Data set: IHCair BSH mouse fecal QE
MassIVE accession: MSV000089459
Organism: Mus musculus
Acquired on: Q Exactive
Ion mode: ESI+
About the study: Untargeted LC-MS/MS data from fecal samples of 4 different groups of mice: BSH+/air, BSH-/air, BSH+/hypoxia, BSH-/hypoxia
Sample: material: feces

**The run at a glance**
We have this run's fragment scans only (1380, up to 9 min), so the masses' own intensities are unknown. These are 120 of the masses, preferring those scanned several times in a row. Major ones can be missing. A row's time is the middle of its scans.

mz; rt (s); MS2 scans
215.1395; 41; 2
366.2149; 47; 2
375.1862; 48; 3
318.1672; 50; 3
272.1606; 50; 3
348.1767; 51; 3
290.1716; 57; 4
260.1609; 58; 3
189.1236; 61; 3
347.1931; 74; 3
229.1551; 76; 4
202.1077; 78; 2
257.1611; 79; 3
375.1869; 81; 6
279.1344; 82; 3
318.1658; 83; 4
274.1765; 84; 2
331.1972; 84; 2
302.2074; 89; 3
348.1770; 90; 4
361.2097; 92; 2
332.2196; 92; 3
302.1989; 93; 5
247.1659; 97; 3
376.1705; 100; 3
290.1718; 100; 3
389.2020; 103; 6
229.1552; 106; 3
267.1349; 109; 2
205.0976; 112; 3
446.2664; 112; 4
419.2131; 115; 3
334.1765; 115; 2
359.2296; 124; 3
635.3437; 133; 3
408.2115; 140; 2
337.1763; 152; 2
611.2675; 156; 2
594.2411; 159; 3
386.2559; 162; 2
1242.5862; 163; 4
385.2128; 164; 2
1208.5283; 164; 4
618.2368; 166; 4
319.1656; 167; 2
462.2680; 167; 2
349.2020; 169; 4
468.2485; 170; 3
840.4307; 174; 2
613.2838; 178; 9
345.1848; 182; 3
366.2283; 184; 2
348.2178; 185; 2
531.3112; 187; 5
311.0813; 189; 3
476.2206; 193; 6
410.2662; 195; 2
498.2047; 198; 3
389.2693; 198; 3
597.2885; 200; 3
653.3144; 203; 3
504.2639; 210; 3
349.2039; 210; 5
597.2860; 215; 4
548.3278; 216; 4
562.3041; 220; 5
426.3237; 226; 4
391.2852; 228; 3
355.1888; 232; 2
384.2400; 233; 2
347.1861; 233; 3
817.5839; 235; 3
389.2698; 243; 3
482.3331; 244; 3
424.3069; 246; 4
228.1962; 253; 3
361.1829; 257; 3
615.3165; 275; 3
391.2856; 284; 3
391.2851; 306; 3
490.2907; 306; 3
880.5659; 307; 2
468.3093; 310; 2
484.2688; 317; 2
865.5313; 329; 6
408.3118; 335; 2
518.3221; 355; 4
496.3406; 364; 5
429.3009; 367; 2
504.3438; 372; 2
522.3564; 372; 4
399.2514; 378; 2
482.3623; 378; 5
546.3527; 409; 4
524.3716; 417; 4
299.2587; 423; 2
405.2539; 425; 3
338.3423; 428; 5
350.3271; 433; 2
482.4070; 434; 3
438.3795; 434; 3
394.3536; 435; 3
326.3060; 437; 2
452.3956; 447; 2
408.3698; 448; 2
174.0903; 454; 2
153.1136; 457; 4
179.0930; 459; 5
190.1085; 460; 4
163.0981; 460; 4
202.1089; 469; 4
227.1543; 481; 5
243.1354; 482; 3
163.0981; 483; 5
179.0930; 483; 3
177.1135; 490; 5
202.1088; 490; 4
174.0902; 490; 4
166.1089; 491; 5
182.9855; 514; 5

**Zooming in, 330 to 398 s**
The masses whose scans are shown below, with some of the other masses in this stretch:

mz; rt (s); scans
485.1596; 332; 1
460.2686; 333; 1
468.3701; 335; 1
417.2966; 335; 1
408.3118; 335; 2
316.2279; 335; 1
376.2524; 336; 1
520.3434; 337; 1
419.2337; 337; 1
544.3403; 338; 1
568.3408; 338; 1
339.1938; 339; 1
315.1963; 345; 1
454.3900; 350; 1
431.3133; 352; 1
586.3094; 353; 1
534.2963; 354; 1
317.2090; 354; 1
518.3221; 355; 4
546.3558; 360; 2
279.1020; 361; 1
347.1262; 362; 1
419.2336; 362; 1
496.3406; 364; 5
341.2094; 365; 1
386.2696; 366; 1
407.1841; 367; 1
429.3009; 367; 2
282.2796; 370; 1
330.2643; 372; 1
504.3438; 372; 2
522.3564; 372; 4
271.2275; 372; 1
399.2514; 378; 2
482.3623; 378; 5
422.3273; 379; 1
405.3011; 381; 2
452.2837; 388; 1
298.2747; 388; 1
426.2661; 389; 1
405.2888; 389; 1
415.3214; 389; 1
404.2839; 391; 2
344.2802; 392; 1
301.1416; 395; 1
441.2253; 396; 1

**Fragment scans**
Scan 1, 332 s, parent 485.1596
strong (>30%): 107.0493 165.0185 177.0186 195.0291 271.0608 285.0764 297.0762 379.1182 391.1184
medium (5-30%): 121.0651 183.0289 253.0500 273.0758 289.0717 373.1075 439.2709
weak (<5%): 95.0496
C29H25O7+; most likely C29H24O7 as [M+H]+. No structure assigned. Class: Diarylheptanoids.
Peak assignments: 391.1184: C23H19O6+ loss of C6H6O; 379.1182: C22H19O6+ loss of C7H6O; 373.1075: C23H17O5+ loss of C6H8O2; 297.0762: C17H13O5+ loss of C12H12O2; 289.0717: C15H13O6+ loss of C14H12O; 285.0764: C16H13O5+; 273.0758: C15H13O5+; 271.0608: C15H11O5+; 253.0500: C15H9O4+; 195.0291: C9H7O5+; 183.0289: C8H7O5+; 177.0186: C9H5O4+; 165.0185: C8H5O4+; 121.0651: C8H9O+; 107.0493: C7H7O+; 95.0496: C6H7O+

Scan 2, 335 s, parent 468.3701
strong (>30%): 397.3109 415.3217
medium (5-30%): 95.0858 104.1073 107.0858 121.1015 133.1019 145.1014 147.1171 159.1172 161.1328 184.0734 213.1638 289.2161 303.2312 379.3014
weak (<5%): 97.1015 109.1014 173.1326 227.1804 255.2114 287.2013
The ion is C27H50NO5+. Class: Steroids and steroid derivatives.
Peak assignments: 415.3217: C27H43O3+ loss of 2 H2O + NH3; 397.3109: C27H41O2+; 379.3014: C27H39O+; 255.2114: C19H27+; 227.1804: C17H23+; 213.1638: C16H21+; 173.1326: C13H17+; 161.1328: C12H17+; 159.1172: C12H15+; 147.1171: C11H15+; 145.1014: C11H13+; 133.1019: C10H13+; 121.1015: C9H13+; 109.1014: C8H13+; 107.0858: C8H11+; 97.1015: C7H13+; 95.0858: C7H11+

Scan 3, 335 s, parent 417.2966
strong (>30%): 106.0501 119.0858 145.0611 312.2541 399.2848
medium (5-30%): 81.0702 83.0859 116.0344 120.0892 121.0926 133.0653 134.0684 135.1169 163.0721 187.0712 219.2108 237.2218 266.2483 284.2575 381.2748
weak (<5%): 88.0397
C21H41N2O6+; most likely C21H40N2O6 as [M+H]+. No structure assigned. Class: Carboxylic acids and derivatives.
Structure candidates for C21H40N2O6 [M+H]+, most likely first: CCCCCCCCCCCCCC(O)CC(=O)NCC(=O)NC(CO)C(=O)O (in silico) 0.21; CC(C)CCCCCCCCCCC(O)CC(=O)NCC(=O)NC(CO)C(=O)O (in silico) 0.03; none of these 0.76
Peak assignments: 399.2848: C21H39N2O5+ loss of H2O; 381.2748: C21H37N2O4+ loss of 2 H2O; 312.2541: C18H34NO3+ loss of C3H7NO3; 266.2483: C17H32NO+ loss of C4H9NO5; 237.2218: C16H29O+ loss of C5H12N2O5; 219.2108: C16H27+ loss of C5H14N2O6; 187.0712: C7H11N2O4+; 163.0721: C5H11N2O4+; 145.0611: C5H9N2O3+; 135.1169: C10H15+; 133.0653: C9H9O+; 119.0858: C9H11+; 116.0344: C4H6NO3+; 106.0501: C3H8NO3+; 88.0397: C3H6NO2+; 83.0859: C6H11+; 81.0702: C6H9+

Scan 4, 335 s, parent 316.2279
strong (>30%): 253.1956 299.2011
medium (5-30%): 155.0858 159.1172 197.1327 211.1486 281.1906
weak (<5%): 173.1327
The ion is C20H30NO2+.
Peak assignments: 299.2011: C20H27O2+ loss of NH3; 281.1906: C20H25O+ loss of H2O + NH3; 253.1956: C19H25+ loss of CH5NO2; 211.1486: C16H19+ loss of C4H11NO2; 197.1327: C15H17+ loss of C5H13NO2; 173.1327: C13H17+ loss of C7H13NO2; 159.1172: C12H15+ loss of C8H15NO2; 155.0858: C12H11+ loss of C8H19NO2

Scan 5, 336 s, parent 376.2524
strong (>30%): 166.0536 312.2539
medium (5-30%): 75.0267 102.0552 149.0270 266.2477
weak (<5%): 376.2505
C19H38NO4S+; most likely C19H37NO4S as [M+H]+. No structure assigned. Class: Carboxylic acids and derivatives.
Structure candidates for C19H37NO4S [M+H]+, most likely first: 4-methylsulfinyl-2-(tetradecanoylamino)butanoic acid, CCCCCCCCCCCCCC(=O)NC(CCS(C)=O)C(=O)O (in silico) 0.14; none of these 0.86
Peak assignments: 376.2505: C19H38NO4S+ (precursor); 312.2539: C18H34NO3+ loss of CH4OS; 266.2477: C17H32NO+ loss of C2H6O3S; 166.0536: C5H12NO3S+; 149.0270: C5H9O3S+; 102.0552: C4H8NO2+; 75.0267: C3H7S+

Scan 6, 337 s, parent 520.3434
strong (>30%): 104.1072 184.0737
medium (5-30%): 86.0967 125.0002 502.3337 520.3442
[M+H]+ of LPC 18:2, C26H50NO7P; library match, given at the level the spectrum supports. The chain is known only by its carbons and double bonds. Compound class: lysophosphatidylcholine.
Peak assignments: 520.3442: C26H51NO7P+ (precursor); 184.0737: C5H15NO4P+; 104.1072: C5H14NO+; 86.0967: C5H12N+

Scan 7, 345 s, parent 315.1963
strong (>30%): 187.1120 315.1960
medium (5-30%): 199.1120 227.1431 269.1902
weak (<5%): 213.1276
[M+H]+ of 1,4a-dimethyl-9-oxo-7-propan-2-yl-3,4,10,10a-tetrahydro-2H-phenanthrene-1-carboxylic acid (C20H26O3); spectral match. CC(C)c1ccc2c(c1)C(=O)CC1C(C)(C(=O)O)CCCC21C Regioisomers cannot be ruled out by MS2. (Lipids and lipid-like molecules > Prenol lipids).
Peak assignments: 315.1960: C20H27O3+ (precursor); 269.1902: C19H25O+ loss of CH2O2; 227.1431: C16H19O+ loss of C4H8O2; 213.1276: C15H17O+ loss of C5H10O2; 199.1120: C14H15O+ loss of C6H12O2; 187.1120: C13H15O+ loss of C7H12O2

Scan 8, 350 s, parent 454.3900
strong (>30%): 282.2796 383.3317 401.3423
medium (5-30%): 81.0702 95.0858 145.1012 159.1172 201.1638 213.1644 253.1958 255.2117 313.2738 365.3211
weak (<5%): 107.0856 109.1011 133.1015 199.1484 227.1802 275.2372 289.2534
The ion is C27H52NO4+. Class: Steroids and steroid derivatives.
Peak assignments: 401.3423: C27H45O2+ loss of 2 H2O + NH3; 383.3317: C27H43O+; 365.3211: C27H41+; 313.2738: C19H37O3+ loss of C8H15NO; 282.2796: C18H36NO+ loss of C9H16O3; 227.1802: C17H23+; 213.1644: C16H21+; 201.1638: C15H21+; 199.1484: C15H19+; 159.1172: C12H15+; 145.1012: C11H13+; 133.1015: C10H13+; 109.1011: C8H13+; 107.0856: C8H11+; 95.0858: C7H11+; 81.0702: C6H9+

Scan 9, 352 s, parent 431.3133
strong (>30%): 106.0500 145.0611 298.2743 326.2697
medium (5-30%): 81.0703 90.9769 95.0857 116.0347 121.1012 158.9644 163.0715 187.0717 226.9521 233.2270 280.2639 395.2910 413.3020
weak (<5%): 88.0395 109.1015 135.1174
C22H43N2O6+; most likely C22H42N2O6 as [M+H]+. No structure assigned.
Peak assignments: 413.3020: C22H41N2O5+ loss of H2O; 395.2910: C22H39N2O4+ loss of 2 H2O; 326.2697: C19H36NO3+ loss of C3H7NO3; 298.2743: C18H36NO2+ loss of C4H7NO4; 280.2639: C18H34NO+ loss of C4H9NO5; 233.2270: C17H29+ loss of C5H14N2O6; 187.0717: C7H11N2O4+; 163.0715: C5H11N2O4+; 145.0611: C5H9N2O3+; 135.1174: C10H15+; 121.1012: C9H13+; 116.0347: C4H6NO3+; 109.1015: C8H13+; 106.0500: C3H8NO3+; 95.0857: C7H11+; 88.0395: C3H6NO2+; 81.0703: C6H9+

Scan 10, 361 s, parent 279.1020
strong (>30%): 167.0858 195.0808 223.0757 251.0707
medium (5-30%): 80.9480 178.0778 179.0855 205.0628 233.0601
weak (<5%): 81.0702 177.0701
The ion is C18H15O3+.
Peak assignments: 251.0707: C16H11O3+ loss of C2H4; 233.0601: C16H9O2+ loss of C2H6O; 223.0757: C15H11O2+ loss of C3H4O; 195.0808: C14H11O+ loss of C4H4O2; 179.0855: C14H11+ loss of C4H4O3; 177.0701: C14H9+ loss of C4H6O3; 167.0858: C13H11+ loss of C5H4O3; 81.0702: C6H9+ loss of C12H6O3

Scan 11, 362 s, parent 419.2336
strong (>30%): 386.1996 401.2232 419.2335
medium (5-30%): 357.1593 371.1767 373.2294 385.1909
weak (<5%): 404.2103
The ion is C26H31N2O3+.
Peak assignments: 419.2335: C26H31N2O3+ (precursor); 401.2232: C26H29N2O2+ loss of H2O; 386.1996: C25H26N2O2+•; 385.1909: C25H25N2O2+; 373.2294: C25H29N2O+ loss of CH2O2; 371.1767: C24H23N2O2+; 357.1593: C23H21N2O2+

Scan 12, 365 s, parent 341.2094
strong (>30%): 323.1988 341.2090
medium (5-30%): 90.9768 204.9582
Tentative composition C20H30NaO3+. Class: Prenol lipids.
Peak assignments: 341.2090: C20H30NaO3+ (precursor); 323.1988: C20H28NaO2+ loss of H2O

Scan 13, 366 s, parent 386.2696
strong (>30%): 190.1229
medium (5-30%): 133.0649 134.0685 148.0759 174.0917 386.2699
Tentative composition C24H36NO3+.
Peak assignments: 386.2699: C24H36NO3+ (precursor); 190.1229: C12H16NO+ loss of C12H20O2; 174.0917: C11H12NO+; 148.0759: C9H10NO+; 133.0649: C9H9O+

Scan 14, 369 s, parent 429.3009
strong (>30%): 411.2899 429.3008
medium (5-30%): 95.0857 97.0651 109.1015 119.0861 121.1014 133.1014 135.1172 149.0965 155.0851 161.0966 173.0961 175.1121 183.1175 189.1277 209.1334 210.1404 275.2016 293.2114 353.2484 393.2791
The ion is C27H41O4+. Class: Steroids and steroid derivatives.
Peak assignments: 429.3008: C27H41O4+ (precursor); 411.2899: C27H39O3+ loss of H2O; 393.2791: C27H37O2+ loss of 2 H2O; 353.2484: C24H33O2+ loss of C3H8O2; 293.2114: C18H29O3+ loss of C9H12O; 275.2016: C18H27O2+ loss of C9H14O2; 210.1404: C16H18+•; 209.1334: C16H17+; 189.1277: C13H17O+; 183.1175: C14H15+; 175.1121: C12H15O+; 173.0961: C12H13O+; 161.0966: C11H13O+; 155.0851: C12H11+; 149.0965: C10H13O+; 135.1172: C10H15+; 133.1014: C10H13+; 121.1014: C9H13+; 119.0861: C9H11+; 109.1015: C8H13+; 97.0651: C6H9O+; 95.0857: C7H11+

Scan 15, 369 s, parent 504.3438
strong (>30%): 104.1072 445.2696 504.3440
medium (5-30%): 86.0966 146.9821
A weak lead: LPC O-16:0, C24H52NO6P, [M+Na]+.
Peak assignments: 504.3440: C24H52NNaO6P+ (precursor); 445.2696: C21H43NaO6P+ loss of C3H9N; 146.9821: C2H5NaO4P+; 104.1072: C5H14NO+; 86.0966: C5H12N+

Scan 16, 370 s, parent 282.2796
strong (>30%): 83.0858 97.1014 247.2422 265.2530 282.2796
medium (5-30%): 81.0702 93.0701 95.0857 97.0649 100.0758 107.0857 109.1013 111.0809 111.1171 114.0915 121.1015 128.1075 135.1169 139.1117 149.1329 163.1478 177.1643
[M+H]+ of FA 18:1 amide, C18H35NO; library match, given at the level the spectrum supports.
Peak assignments: 282.2796: C18H36NO+ (precursor); 265.2530: C18H33O+ loss of NH3; 247.2422: C18H31+ loss of H2O + NH3; 149.1329: C11H17+; 139.1117: C9H15O+ loss of C9H21N; 135.1169: C10H15+; 128.1075: C7H14NO+ loss of C11H22; 121.1015: C9H13+; 114.0915: C6H12NO+ loss of C12H24; 111.1171: C8H15+ loss of C10H21NO; 111.0809: C7H11O+ loss of C11H25N; 109.1013: C8H13+ loss of C10H23NO; 107.0857: C8H11+; 100.0758: C5H10NO+ loss of C13H26; 97.1014: C7H13+ loss of C11H23NO; 97.0649: C6H9O+ loss of C12H27N; 95.0857: C7H11+ loss of C11H25NO; 93.0701: C7H9+; 83.0858: C6H11+ loss of C12H25NO; 81.0702: C6H9+

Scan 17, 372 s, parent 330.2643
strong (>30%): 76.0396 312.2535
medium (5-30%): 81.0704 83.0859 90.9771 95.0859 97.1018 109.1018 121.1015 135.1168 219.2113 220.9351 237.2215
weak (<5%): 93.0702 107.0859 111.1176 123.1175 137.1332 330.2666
Level 2: 3-hydroxyhexadecanoyl glycine | C18H35NO4 | [M+H]+ | CCCCCCCCCCCCCC(O)CC(=O)NCC(=O)O Branching and double-bond position are not determined by this spectrum.
Peak assignments: 330.2666: C18H36NO4+ (precursor); 312.2535: C18H34NO3+ loss of H2O; 237.2215: C16H29O+ loss of C2H7NO3; 219.2113: C16H27+; 137.1332: C10H17+ loss of C8H19NO4; 135.1168: C10H15+; 123.1175: C9H15+; 121.1015: C9H13+; 111.1176: C8H15+; 109.1018: C8H13+; 107.0859: C8H11+; 97.1018: C7H13+; 95.0859: C7H11+; 93.0702: C7H9+; 83.0859: C6H11+; 81.0704: C6H9+; 76.0396: C2H6NO2+

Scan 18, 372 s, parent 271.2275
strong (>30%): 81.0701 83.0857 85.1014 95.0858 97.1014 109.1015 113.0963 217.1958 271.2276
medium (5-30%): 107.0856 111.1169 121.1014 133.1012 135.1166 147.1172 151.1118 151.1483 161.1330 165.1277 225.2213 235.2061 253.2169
C16H31O3+; most likely C16H30O3 as [M+H]+. No structure assigned.
Peak assignments: 271.2276: C16H31O3+ (precursor); 253.2169: C16H29O2+ loss of H2O; 235.2061: C16H27O+ loss of 2 H2O; 225.2213: C15H29O+ loss of CH2O2; 217.1958: C16H25+ loss of 3 H2O; 151.1483: C11H19+ loss of C5H12O3; 147.1172: C11H15+; 135.1166: C10H15+; 133.1012: C10H13+; 121.1014: C9H13+; 113.0963: C7H13O+ loss of C9H18O2; 111.1169: C8H15+ loss of C8H16O3; 109.1015: C8H13+ loss of C8H18O3; 107.0856: C8H11+; 97.1014: C7H13+ loss of C9H18O3; 95.0858: C7H11+ loss of C9H20O3; 85.1014: C6H13+ loss of C10H18O3; 83.0857: C6H11+ loss of C10H20O3; 81.0701: C6H9+ loss of C10H22O3

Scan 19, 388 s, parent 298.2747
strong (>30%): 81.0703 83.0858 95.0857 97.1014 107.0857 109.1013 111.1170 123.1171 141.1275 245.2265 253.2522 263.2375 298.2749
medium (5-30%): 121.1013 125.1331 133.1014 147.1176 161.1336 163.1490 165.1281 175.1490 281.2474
The ion is C18H36NO2+. Class: Fatty Acyls.
Peak assignments: 298.2749: C18H36NO2+ (precursor); 281.2474: C18H33O2+ loss of NH3; 263.2375: C18H31O+ loss of H2O + NH3; 253.2522: C17H33O+ loss of CH3NO; 245.2265: C18H29+ loss of 2 H2O + NH3; 163.1490: C12H19+; 161.1336: C12H17+; 147.1176: C11H15+; 141.1275: C9H17O+ loss of C9H19NO; 133.1014: C10H13+; 125.1331: C9H17+ loss of C9H19NO2; 123.1171: C9H15+ loss of C9H21NO2; 121.1013: C9H13+; 111.1170: C8H15+ loss of C10H21NO2; 109.1013: C8H13+ loss of C10H23NO2; 107.0857: C8H11+; 97.1014: C7H13+; 95.0857: C7H11+; 83.0858: C6H11+; 81.0703: C6H9+

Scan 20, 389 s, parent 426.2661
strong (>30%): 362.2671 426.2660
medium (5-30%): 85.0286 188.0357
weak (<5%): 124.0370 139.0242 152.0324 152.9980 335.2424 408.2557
C21H41NNaO4S+; most likely C21H41NO4S as [M+Na]+. No structure assigned. Class: Carboxylic acids and derivatives.
Structure candidates for C21H41NO4S [M+Na]+, most likely first: 2-(hexadecanoylamino)-4-methylsulfinylbutanoic acid, CCCCCCCCCCCCCCCC(=O)NC(CCS(C)=O)C(=O)O (in silico) 0.13; none of these 0.87
Peak assignments: 426.2660: C21H41NNaO4S+ (precursor); 408.2557: C21H39NNaO3S+ loss of H2O; 362.2671: C20H37NNaO3+ loss of CH4OS; 335.2424: C21H35OS+; 188.0357: C5H11NNaO3S+; 152.9980: C5H6NaO2S+; 152.0324: C5H7NNaO3+; 124.0370: C4H7NNaO2+; 85.0286: C4H5O2+

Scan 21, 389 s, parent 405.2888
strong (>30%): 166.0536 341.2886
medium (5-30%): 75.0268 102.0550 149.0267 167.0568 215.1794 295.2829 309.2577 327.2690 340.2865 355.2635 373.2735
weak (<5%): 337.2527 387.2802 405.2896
Tentative composition C21H42NO4S+. What was isolated is the M+1 isotope of that ion.

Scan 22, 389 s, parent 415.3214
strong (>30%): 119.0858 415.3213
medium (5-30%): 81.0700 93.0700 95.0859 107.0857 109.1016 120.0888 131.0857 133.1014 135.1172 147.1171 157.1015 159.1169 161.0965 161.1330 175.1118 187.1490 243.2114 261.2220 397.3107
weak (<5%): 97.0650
The ion is C27H43O3+.
Peak assignments: 415.3213: C27H43O3+ (precursor); 397.3107: C27H41O2+ loss of H2O; 261.2220: C18H29O+ loss of C9H14O2; 243.2114: C18H27+ loss of C9H16O3; 187.1490: C14H19+; 175.1118: C12H15O+; 161.1330: C12H17+; 161.0965: C11H13O+; 159.1169: C12H15+; 157.1015: C12H13+; 147.1171: C11H15+; 135.1172: C10H15+; 133.1014: C10H13+; 131.0857: C10H11+; 119.0858: C9H11+; 109.1016: C8H13+; 107.0857: C8H11+; 97.0650: C6H9O+; 95.0859: C7H11+; 93.0700: C7H9+; 81.0700: C6H9+

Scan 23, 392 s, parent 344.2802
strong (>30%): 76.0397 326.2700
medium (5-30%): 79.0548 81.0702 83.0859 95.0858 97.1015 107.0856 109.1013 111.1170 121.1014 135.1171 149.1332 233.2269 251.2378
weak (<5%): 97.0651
The ion is C19H38NO4+. Class: Carboxylic acids and derivatives.
Peak assignments: 326.2700: C19H36NO3+ loss of H2O; 251.2378: C17H31O+ loss of C2H7NO3; 233.2269: C17H29+; 149.1332: C11H17+; 135.1171: C10H15+; 121.1014: C9H13+; 111.1170: C8H15+; 109.1013: C8H13+; 107.0856: C8H11+; 97.1015: C7H13+; 97.0651: C6H9O+; 95.0858: C7H11+; 83.0859: C6H11+; 81.0702: C6H9+; 79.0548: C6H7+; 76.0397: C2H6NO2+

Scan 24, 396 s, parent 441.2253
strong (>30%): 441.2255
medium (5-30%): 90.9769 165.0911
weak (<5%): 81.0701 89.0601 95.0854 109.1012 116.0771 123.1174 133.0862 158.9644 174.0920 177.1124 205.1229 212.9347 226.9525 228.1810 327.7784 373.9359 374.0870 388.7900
C24H34NaO6+; most likely C24H34O6 as [M+Na]+. No structure assigned. Class: Prenol lipids. This ion alone may not settle the call.
Peak assignments: 441.2255: C24H34NaO6+ (precursor); 205.1229: C13H17O2+; 165.0911: C10H13O2+; 123.1174: C9H15+; 109.1012: C8H13+; 95.0854: C7H11+; 81.0701: C6H9+

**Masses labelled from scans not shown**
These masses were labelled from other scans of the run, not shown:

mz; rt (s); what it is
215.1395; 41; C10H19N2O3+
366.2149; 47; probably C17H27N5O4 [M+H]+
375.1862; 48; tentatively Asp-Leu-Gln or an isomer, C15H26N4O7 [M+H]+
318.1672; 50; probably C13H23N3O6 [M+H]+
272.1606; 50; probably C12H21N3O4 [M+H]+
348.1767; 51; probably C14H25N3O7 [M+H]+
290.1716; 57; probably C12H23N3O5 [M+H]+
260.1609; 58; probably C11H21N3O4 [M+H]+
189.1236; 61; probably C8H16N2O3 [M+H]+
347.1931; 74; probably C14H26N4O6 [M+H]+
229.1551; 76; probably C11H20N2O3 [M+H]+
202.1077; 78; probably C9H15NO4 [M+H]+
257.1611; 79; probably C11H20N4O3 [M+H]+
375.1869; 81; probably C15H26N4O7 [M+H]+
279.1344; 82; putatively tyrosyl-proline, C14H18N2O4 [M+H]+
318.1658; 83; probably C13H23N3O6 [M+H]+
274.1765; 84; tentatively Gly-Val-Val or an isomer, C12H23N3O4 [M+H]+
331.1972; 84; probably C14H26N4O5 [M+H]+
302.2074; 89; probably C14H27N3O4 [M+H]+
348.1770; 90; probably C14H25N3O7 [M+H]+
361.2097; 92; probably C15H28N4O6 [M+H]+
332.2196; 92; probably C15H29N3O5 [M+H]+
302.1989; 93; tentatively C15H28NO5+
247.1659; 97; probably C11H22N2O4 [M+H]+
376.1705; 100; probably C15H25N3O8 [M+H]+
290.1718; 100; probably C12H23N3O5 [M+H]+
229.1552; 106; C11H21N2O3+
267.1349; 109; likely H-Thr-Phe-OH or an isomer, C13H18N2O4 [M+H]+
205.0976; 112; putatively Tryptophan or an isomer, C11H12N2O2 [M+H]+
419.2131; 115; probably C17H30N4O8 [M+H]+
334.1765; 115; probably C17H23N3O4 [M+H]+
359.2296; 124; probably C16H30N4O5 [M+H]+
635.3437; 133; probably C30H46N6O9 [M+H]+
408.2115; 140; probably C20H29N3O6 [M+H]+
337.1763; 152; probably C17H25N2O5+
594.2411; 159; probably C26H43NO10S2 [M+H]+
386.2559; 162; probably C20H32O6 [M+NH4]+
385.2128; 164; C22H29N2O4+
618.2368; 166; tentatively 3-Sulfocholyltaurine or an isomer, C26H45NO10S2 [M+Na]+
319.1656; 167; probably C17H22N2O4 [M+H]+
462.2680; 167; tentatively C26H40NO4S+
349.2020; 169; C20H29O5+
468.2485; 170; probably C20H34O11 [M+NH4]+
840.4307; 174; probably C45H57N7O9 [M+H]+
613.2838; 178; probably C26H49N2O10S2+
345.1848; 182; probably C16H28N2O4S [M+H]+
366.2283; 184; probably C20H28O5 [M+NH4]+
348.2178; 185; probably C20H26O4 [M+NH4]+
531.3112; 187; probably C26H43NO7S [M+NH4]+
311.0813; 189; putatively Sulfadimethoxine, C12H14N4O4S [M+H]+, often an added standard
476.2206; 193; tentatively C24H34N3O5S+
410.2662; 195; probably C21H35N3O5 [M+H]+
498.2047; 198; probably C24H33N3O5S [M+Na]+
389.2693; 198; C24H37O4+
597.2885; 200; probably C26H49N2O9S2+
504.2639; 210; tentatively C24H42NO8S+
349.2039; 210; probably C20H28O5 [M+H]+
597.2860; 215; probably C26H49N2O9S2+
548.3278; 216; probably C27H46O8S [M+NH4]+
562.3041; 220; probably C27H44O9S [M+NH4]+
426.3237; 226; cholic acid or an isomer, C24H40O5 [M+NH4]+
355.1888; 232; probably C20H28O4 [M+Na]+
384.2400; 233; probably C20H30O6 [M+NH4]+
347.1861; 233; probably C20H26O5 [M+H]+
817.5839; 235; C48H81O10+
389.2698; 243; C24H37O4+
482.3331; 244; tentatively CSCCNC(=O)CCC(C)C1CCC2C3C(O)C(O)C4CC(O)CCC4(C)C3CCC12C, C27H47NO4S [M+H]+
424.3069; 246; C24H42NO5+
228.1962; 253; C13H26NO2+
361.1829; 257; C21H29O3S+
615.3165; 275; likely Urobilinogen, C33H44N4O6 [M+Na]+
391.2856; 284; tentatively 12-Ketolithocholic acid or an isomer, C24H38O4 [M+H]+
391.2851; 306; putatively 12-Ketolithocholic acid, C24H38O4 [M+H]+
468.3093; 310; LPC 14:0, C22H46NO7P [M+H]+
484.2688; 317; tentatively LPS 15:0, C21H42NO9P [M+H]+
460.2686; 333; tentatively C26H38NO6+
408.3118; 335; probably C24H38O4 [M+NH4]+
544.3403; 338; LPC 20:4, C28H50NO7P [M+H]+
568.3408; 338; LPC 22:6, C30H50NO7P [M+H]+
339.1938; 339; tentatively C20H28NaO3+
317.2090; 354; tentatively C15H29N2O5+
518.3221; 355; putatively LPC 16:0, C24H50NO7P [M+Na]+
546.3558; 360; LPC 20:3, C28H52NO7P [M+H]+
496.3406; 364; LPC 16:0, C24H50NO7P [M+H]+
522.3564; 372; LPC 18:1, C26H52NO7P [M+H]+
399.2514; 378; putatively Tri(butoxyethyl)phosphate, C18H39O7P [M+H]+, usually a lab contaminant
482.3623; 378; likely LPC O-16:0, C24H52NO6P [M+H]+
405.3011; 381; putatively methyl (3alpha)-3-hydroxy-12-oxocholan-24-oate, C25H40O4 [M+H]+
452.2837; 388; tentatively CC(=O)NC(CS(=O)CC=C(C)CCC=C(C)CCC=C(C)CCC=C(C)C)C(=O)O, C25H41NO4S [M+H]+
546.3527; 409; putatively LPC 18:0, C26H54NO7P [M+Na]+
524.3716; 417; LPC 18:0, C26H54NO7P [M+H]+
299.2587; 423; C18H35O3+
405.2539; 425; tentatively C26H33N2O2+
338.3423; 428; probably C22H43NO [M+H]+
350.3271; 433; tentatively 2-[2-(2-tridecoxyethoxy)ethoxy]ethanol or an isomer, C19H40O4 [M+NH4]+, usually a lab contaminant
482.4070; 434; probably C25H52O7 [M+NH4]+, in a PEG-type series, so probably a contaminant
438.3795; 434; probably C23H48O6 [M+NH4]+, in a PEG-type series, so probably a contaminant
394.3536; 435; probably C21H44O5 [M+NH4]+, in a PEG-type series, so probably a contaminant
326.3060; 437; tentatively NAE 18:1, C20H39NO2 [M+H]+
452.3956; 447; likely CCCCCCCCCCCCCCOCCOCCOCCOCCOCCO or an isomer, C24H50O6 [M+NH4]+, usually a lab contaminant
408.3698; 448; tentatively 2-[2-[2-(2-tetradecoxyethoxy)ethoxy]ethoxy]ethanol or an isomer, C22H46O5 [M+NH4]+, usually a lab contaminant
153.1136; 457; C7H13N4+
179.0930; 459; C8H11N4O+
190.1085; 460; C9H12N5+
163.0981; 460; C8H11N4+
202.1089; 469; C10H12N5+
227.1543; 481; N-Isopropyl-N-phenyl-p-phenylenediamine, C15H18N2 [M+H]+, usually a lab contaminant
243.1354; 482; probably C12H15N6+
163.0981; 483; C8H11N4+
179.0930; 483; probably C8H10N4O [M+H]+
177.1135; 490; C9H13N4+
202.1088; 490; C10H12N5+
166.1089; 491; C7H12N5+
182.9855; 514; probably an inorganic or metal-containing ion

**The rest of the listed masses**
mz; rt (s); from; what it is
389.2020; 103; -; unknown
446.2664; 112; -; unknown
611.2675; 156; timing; probably [M+NH4]+ of the molecule that gives 594.2411 (C26H43NO10S2)
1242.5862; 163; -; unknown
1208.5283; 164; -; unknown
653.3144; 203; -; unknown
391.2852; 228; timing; probably [M+H-H2O]+ of the molecule that gives 426.3237 (cholic acid or an isomer)
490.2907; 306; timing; probably [M+Na]+ of the molecule that gives 468.3093 (LPC 14:0)
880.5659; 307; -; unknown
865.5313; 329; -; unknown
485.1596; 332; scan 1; probably C29H24O7 [M+H]+
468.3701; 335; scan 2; C27H50NO5+
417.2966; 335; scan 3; probably C21H40N2O6 [M+H]+
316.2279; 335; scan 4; C20H30NO2+
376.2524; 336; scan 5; probably C19H37NO4S [M+H]+
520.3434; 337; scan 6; putatively LPC 18:2, C26H50NO7P [M+H]+
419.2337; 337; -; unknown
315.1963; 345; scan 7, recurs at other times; putatively 1,4a-dimethyl-9-oxo-7-propan-2-yl-3,4,10,10a-tetrahydro-2H-phenanthrene-1-carboxylic acid, C20H26O3 [M+H]+ (perhaps background, or a peak's tail)
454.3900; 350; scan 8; C27H52NO4+
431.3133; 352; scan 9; probably C22H42N2O6 [M+H]+
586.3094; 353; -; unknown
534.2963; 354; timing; probably [M+K]+ of the molecule that gives 518.3221 (putatively LPC 16:0)
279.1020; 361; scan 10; C18H15O3+
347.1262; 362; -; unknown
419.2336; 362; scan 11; C26H31N2O3+
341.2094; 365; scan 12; tentatively C20H30NaO3+
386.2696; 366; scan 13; tentatively C24H36NO3+
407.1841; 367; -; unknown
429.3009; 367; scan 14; C27H41O4+
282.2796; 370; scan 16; putatively FA 18:1 amide, C18H35NO [M+H]+, usually a lab contaminant
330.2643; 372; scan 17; putatively 3-hydroxyhexadecanoyl glycine or an isomer, C18H35NO4 [M+H]+
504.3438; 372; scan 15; tentatively LPC O-16:0, C24H52NO6P [M+Na]+
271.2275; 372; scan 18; probably C16H30O3 [M+H]+
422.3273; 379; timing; probably [M+NH4]+ of the molecule that gives 405.3011 (C25H40O4)
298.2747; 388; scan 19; C18H36NO2+
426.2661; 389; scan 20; probably C21H41NO4S [M+Na]+
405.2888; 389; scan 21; perhaps an isotope peak of C21H42NO4S+
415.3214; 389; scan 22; C27H43O3+
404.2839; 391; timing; probably [M+H]+ of the molecule that gives 426.2661 (C21H41NO4S)
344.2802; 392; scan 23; C19H38NO4+
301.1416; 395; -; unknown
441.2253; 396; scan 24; probably C24H34O6 [M+Na]+
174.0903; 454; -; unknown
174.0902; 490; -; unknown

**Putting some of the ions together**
- At 159 s, 2 masses probably come from one molecule, C26H43NO10S2: 594.2411 [M+H]+ and 611.2675 [M+NH4]+.
- At 226 s, 2 masses probably come from one molecule, cholic acid or an isomer (C24H40O5): 426.3237 [M+NH4]+ and 391.2852 [M+H-H2O]+.
- At 310 s, 2 masses probably come from one molecule, LPC 14:0 (C22H46NO7P): 468.3093 [M+H]+ and 490.2907 [M+Na]+.
- At 355 s, 2 masses probably come from one molecule, putatively LPC 16:0 (C24H50NO7P): 518.3221 [M+Na]+ and 534.2963 [M+K]+.
- At 381 s, 2 masses probably come from one molecule, putatively methyl (3alpha)-3-hydroxy-12-oxocholan-24-oate (C25H40O4): 405.3011 [M+H]+ and 422.3273 [M+NH4]+.
- At 389 s, 2 masses probably come from one molecule, C21H41NO4S: 426.2661 [M+Na]+ and 404.2839 [M+H]+.